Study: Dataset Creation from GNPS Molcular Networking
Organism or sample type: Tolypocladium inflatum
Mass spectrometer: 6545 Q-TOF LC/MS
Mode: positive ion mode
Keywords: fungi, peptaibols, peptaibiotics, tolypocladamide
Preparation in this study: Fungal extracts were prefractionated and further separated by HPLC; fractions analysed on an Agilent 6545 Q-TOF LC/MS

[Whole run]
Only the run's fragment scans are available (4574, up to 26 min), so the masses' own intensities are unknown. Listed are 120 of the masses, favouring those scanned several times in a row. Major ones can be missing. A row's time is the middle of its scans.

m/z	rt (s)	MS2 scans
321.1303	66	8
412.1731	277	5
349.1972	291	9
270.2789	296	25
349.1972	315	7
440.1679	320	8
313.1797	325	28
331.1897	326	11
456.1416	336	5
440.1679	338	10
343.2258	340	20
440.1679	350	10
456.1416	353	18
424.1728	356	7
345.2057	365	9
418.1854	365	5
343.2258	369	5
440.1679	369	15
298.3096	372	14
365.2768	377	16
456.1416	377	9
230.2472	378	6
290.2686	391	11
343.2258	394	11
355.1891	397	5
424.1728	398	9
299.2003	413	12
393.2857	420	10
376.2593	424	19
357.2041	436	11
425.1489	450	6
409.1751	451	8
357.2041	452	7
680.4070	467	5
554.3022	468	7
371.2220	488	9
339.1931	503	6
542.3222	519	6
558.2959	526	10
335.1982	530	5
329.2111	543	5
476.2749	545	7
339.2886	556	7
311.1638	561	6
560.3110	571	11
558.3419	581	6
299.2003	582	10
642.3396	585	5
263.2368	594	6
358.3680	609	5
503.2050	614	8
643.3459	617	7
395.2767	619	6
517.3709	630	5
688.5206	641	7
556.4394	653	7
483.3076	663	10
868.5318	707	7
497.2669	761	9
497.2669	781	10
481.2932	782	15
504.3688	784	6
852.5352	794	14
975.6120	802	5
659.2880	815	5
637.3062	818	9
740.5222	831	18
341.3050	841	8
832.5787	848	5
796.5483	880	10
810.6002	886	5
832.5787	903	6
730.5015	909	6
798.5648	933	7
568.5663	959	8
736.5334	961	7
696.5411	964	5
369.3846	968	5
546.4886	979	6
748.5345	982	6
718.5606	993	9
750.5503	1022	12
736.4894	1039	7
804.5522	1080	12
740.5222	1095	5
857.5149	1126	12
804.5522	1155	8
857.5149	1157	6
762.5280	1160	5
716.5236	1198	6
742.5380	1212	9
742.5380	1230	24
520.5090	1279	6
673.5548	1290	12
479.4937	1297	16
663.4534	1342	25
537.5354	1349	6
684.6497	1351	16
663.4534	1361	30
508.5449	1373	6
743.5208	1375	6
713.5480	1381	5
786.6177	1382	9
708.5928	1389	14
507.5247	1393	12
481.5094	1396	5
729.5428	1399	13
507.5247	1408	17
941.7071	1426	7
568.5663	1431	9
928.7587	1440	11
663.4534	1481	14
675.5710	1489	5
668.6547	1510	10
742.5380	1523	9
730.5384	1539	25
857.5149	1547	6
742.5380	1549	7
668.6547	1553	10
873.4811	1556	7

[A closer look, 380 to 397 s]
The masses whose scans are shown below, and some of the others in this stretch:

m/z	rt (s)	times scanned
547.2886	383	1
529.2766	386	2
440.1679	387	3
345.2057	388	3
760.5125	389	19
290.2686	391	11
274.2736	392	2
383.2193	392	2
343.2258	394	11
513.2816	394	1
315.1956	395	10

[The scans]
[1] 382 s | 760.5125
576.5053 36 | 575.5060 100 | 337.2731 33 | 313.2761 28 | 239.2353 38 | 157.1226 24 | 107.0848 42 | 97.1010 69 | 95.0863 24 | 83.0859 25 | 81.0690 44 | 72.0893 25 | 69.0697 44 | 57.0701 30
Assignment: phosphatidylserine; PS 34:2; C40H74NO10P; [M+H]+.
Peak assignments: 57.0701 C4H9+ | 69.0697 C5H9+ | 81.0690 C6H9+ | 83.0859 C6H11+ | 95.0863 C7H11+ | 97.1010 C7H13+ | 107.0848 C8H11+ | 157.1226 C9H17O2+ | 313.2761 C22H35N+• | 337.2731 C21H37O3+

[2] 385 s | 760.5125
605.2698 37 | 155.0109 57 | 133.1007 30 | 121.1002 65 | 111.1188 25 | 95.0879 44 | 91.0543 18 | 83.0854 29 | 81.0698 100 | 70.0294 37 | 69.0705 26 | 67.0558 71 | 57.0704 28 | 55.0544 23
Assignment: Tentative composition C40H75NO10P+. Confidence 0.81.
Peak assignments: 55.0544 C4H7+ | 57.0704 C4H9+ | 69.0705 C5H9+ | 81.0698 C6H9+ | 83.0854 C6H11+ | 91.0543 C7H7+ | 133.1007 C10H13+ | 155.0109 C3H8O5P+

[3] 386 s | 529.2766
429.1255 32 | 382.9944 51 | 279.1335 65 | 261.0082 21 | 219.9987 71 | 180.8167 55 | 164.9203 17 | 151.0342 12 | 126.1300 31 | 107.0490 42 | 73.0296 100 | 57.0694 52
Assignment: Fragments with one fitting formula: 107.0490 C7H7O+, 57.0694 C4H9+.

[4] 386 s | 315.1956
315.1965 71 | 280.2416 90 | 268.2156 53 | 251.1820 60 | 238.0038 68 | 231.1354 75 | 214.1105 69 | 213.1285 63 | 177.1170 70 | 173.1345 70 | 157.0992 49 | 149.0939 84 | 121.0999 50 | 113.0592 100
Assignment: Likely formula C20H26O3 ([M+H]+, ion C20H27O3+). Some main peaks are unassigned, so the spectrum may be mixed.

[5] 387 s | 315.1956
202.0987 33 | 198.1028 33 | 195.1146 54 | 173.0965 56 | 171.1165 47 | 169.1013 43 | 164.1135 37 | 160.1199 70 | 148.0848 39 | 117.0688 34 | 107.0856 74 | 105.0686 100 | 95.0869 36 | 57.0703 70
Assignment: Tentative composition C20H27O3+.

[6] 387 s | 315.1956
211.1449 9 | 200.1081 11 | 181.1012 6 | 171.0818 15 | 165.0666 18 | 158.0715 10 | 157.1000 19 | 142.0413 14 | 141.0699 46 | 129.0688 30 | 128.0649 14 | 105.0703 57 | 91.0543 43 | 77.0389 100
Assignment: Likely formula C20H26O3 ([M+H]+, ion C20H27O3+). Confidence 0.72.
Peak assignments: 77.0389 C6H5+ | 91.0543 C7H7+ | 105.0703 C8H9+ | 141.0699 C11H9+ | 142.0413 C10H6O+• | 181.1012 C14H13+

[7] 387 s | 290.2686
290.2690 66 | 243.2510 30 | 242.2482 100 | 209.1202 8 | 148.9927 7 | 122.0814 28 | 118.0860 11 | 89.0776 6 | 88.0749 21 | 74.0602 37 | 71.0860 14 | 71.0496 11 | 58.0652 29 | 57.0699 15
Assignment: Tentatively N,N-bis(2-hydroxyethyl)dodecan-1-amine oxide, CCCCCCCCCCCC[N+]([O-])(CCO)CCO or a related isomer (C16H35NO3, [M+H]+). Confidence 0.51. Class: Organonitrogen compounds.
Structure candidates for C16H35NO3 [M+H]+, most likely first: N,N-bis(2-hydroxyethyl)dodecan-1-amine oxide, CCCCCCCCCCCC[N+]([O-])(CCO)CCO: 40% | other: 60%
Peak assignments: 57.0699 C4H9+ | 58.0652 C3H8N+ | 71.0496 C4H7O+ | 71.0860 C5H11+ | 74.0602 C3H8NO+ | 88.0749 C4H10NO+ | 118.0860 C5H12NO2+ | 122.0814 C4H12NO3+ | 242.2482 C15H32NO+ loss of CH4O2 | 290.2690 C16H36NO3+ precursor

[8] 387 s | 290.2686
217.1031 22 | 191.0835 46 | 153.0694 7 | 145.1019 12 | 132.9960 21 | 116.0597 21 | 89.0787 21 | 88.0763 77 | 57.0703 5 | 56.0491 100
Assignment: Likely formula C16H35NO3 ([M+H]+, ion C16H36NO3+). Confidence 0.84. Class: Organonitrogen compounds. A better scan would help confirm this.
Structure candidates for C16H35NO3 [M+H]+, most likely first: N,N-bis(2-hydroxyethyl)dodecan-1-amine oxide, CCCCCCCCCCCC[N+]([O-])(CCO)CCO: 44% | other: 56%
Peak assignments: 56.0491 C3H6N+ | 57.0703 C4H9+ | 88.0763 C4H10NO+

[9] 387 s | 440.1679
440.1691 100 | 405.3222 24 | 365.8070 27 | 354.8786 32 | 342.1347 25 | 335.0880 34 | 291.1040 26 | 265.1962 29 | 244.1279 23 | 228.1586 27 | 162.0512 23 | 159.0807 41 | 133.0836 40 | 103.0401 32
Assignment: Tentative composition C22H27NNaO7+. A better scan would help confirm this.

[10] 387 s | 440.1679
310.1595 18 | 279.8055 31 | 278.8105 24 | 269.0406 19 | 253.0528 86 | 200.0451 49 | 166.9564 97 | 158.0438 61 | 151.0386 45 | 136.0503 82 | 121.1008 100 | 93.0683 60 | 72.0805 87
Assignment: Tentative composition C22H27NNaO7+. A better scan would help confirm this. Confidence 0.77.
Peak assignments: 72.0805 C4H10N+ | 121.1008 C9H13+ | 151.0386 C8H7O3+ | 200.0451 C10H9NaO3+•

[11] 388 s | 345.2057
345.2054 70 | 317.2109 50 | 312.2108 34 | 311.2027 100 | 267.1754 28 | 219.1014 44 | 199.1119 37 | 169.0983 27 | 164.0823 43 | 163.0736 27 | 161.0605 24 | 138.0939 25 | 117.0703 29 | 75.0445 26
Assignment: Ion formula C21H29O4+; adduct and structure open. A better scan would help confirm this.

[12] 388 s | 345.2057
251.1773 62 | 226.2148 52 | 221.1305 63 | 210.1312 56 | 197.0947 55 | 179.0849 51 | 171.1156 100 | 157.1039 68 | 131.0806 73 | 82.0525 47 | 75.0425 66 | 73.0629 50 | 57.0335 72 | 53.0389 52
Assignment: Ion formula C21H29O4+; adduct and structure open. A better scan would help confirm this. Some main peaks are unassigned, so the spectrum may be mixed.

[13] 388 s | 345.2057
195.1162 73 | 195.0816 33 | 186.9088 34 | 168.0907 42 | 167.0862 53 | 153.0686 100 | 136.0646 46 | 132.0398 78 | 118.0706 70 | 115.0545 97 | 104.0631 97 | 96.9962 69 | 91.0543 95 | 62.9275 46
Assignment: Ion formula C21H29O4+; adduct and structure open. A better scan would help confirm this. Some main peaks are unassigned, so the spectrum may be mixed.

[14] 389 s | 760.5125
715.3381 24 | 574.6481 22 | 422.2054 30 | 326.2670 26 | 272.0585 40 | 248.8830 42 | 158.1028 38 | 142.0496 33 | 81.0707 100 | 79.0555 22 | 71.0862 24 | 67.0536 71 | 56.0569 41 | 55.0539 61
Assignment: Tentative composition C40H75NO10P+. Confidence 0.74.
Peak assignments: 55.0539 C4H7+ | 67.0536 C5H7+ | 71.0862 C5H11+ | 81.0707 C6H9+

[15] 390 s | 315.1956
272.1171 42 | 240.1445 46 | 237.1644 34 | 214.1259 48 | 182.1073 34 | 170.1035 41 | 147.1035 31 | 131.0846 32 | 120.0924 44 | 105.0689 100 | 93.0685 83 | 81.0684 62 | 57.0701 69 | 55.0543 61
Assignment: Tentative composition C20H27O3+.

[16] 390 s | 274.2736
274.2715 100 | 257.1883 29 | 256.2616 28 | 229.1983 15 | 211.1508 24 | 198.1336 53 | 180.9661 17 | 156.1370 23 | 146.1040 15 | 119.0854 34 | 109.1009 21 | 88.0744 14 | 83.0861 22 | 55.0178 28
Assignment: Fragments with one fitting formula: 55.0178 C3H3O+.

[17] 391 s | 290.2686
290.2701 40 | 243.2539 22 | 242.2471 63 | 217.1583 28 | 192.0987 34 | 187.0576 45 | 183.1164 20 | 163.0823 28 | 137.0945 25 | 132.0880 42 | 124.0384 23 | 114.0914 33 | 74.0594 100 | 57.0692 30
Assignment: Ion formula C16H36NO3+; adduct and structure open. A better scan would help confirm this.

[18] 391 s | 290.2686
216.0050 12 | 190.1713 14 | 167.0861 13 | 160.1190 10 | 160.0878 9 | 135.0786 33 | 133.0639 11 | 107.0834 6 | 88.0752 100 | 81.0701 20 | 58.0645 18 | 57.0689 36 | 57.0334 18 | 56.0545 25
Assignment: Likely formula C16H35NO3 ([M+H]+, ion C16H36NO3+). Confidence 0.84. Class: Organonitrogen compounds. A better scan would help confirm this.
Structure candidates for C16H35NO3 [M+H]+, most likely first: N,N-bis(2-hydroxyethyl)dodecan-1-amine oxide, CCCCCCCCCCCC[N+]([O-])(CCO)CCO: 44% | other: 56%
Peak assignments: 57.0334 C3H5O+ | 58.0645 C3H8N+ | 81.0701 C6H9+ | 88.0752 C4H10NO+ | 190.1713 C14H22+•

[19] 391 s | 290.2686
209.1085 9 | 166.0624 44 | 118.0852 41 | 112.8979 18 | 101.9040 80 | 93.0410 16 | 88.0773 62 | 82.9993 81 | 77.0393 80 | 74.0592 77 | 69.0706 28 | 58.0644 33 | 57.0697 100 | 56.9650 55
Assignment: Tentative composition C16H36NO3+. A better scan would help confirm this.

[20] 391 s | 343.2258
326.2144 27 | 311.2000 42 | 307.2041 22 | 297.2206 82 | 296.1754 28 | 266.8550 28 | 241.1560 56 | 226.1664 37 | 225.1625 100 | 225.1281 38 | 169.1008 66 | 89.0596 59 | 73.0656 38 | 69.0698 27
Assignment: Ion formula C22H31O3+; adduct and structure open. A better scan would help confirm this.

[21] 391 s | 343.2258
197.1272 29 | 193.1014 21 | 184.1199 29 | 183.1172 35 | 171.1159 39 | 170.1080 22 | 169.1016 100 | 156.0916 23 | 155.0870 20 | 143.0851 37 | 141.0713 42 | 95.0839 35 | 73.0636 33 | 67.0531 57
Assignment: Tentative composition C22H31O3+. A better scan would help confirm this.

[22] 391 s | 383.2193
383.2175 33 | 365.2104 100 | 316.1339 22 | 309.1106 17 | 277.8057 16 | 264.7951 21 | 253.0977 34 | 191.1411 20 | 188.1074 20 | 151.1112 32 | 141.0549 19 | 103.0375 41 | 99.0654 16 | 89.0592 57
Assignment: Tentative composition C22H32NaO4+. A better scan would help confirm this.

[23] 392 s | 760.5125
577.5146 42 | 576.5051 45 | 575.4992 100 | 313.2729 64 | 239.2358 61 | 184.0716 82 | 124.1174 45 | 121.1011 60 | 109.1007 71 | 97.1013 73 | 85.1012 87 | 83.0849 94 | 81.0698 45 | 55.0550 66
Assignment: Tentative composition C40H75NO10P+.

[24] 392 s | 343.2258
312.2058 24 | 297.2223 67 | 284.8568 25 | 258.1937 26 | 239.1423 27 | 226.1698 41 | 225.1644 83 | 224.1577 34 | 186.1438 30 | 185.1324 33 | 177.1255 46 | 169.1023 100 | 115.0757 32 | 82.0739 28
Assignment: Ion formula C22H31O3+; adduct and structure open. A better scan would help confirm this.

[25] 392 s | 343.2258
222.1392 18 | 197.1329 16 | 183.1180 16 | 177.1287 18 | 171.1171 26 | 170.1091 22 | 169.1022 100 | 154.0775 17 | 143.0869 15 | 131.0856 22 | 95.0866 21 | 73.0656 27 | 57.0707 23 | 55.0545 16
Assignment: Tentative composition C22H31O3+. A better scan would help confirm this. Confidence 0.75.
Peak assignments: 55.0545 C4H7+ | 57.0707 C4H9+ | 73.0656 C4H9O+ | 131.0856 C10H11+ | 154.0775 C12H10+• | 169.1022 C13H13+ | 170.1091 C13H14+• | 171.1171 C13H15+ | 197.1329 C15H17+

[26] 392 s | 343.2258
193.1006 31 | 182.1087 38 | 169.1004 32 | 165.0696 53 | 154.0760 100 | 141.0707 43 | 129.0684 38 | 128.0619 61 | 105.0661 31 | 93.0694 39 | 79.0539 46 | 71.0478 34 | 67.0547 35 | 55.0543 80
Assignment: Tentative composition C22H31O3+. A better scan would help confirm this. Confidence 0.88.
Structure candidates for C22H30O3 [M+H]+, most likely first: megestrol, CC(=O)C1(O)CCC2C3C=C(C)C4=CC(=O)CCC4(C)C3CCC21C: 15% | other: 85%
Peak assignments: 55.0543 C4H7+ | 67.0547 C5H7+ | 79.0539 C6H7+ | 93.0694 C7H9+ | 128.0619 C10H8+• | 141.0707 C11H9+ | 165.0696 C13H9+ | 169.1004 C13H13+ | 182.1087 C14H14+•

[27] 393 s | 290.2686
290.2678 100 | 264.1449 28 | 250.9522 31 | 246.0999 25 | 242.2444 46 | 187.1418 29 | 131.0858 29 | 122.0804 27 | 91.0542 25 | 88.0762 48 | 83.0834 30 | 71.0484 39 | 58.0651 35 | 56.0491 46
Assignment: Tentative composition C16H36NO3+. A better scan would help confirm this.

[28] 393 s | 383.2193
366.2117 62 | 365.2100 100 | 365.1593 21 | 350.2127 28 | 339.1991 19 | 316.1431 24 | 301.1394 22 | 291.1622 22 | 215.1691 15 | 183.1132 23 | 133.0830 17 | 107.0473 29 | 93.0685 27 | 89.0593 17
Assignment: Tentative composition C22H32NaO4+.

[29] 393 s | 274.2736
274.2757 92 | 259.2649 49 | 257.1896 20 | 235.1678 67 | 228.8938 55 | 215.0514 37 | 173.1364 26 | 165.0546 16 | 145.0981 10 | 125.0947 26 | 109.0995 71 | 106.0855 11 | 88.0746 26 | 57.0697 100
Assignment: Tentative composition C16H36NO2+. A better scan would help confirm this.

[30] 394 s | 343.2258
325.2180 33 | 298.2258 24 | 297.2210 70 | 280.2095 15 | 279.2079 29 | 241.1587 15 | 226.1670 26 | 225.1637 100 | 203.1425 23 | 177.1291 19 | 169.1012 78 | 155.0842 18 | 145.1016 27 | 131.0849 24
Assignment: Tentative composition C22H31O3+. A better scan would help confirm this. Confidence 0.75.
Structure candidates, most likely first: Iloprost, CC#CCC(C)C(O)C=CC1C(O)CC2CC(=CCCCC(=O)O)CC21 as [M+H-H2O]+: 11% | CC(=O)Oc1ccc2c(c1C(C)C)C(=O)CC1C(C)(C)CCCC21C as [M+H]+: 4% | other: 85%
Peak assignments: 131.0849 C10H11+ | 145.1016 C11H13+ | 169.1012 C13H13+ | 203.1425 C14H19O+ | 225.1637 C17H21+ | 241.1587 C17H21O+ | 297.2210 C21H29O+ loss of CH2O2

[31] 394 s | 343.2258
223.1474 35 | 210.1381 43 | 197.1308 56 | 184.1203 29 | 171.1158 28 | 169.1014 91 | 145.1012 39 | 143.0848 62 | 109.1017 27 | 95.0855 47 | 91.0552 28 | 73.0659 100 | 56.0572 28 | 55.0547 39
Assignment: Ion formula C22H31O3+; adduct and structure open. A better scan would help confirm this.

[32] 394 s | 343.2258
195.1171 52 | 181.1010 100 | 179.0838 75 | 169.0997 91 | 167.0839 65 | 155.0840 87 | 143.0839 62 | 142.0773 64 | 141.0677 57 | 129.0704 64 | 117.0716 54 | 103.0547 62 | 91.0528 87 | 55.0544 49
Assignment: Tentative composition C22H31O3+. A better scan would help confirm this.

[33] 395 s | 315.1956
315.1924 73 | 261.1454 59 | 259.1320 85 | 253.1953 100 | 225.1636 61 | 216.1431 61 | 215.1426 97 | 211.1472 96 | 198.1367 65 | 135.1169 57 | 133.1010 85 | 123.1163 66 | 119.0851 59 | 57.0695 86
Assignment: Losses from the precursor: C4H8 to 259.1320. Fragments with one fitting formula: 135.1169 C10H15+, 133.1010 C10H13+, 57.0695 C4H9+.

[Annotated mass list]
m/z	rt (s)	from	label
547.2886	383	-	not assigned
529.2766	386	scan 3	not assigned
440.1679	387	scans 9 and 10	tentatively C22H27NNaO7+
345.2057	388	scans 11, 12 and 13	probably C21H29O4+
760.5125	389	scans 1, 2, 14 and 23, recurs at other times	PS 34:2, C40H74NO10P [M+H]+ (perhaps background, or a peak's tail)
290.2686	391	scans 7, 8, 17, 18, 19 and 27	tentatively N,N-bis(2-hydroxyethyl)dodecan-1-amine oxide or an isomer, C16H35NO3 [M+H]+, usually a lab contaminant
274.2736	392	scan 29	tentatively C16H36NO2+
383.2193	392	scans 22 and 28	tentatively C22H32NaO4+
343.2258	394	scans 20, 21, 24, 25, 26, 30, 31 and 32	probably C22H31O3+
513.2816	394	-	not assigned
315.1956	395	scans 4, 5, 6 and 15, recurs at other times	probably C20H26O3 [M+H]+ (the spectrum may be mixed) (perhaps background, or a peak's tail)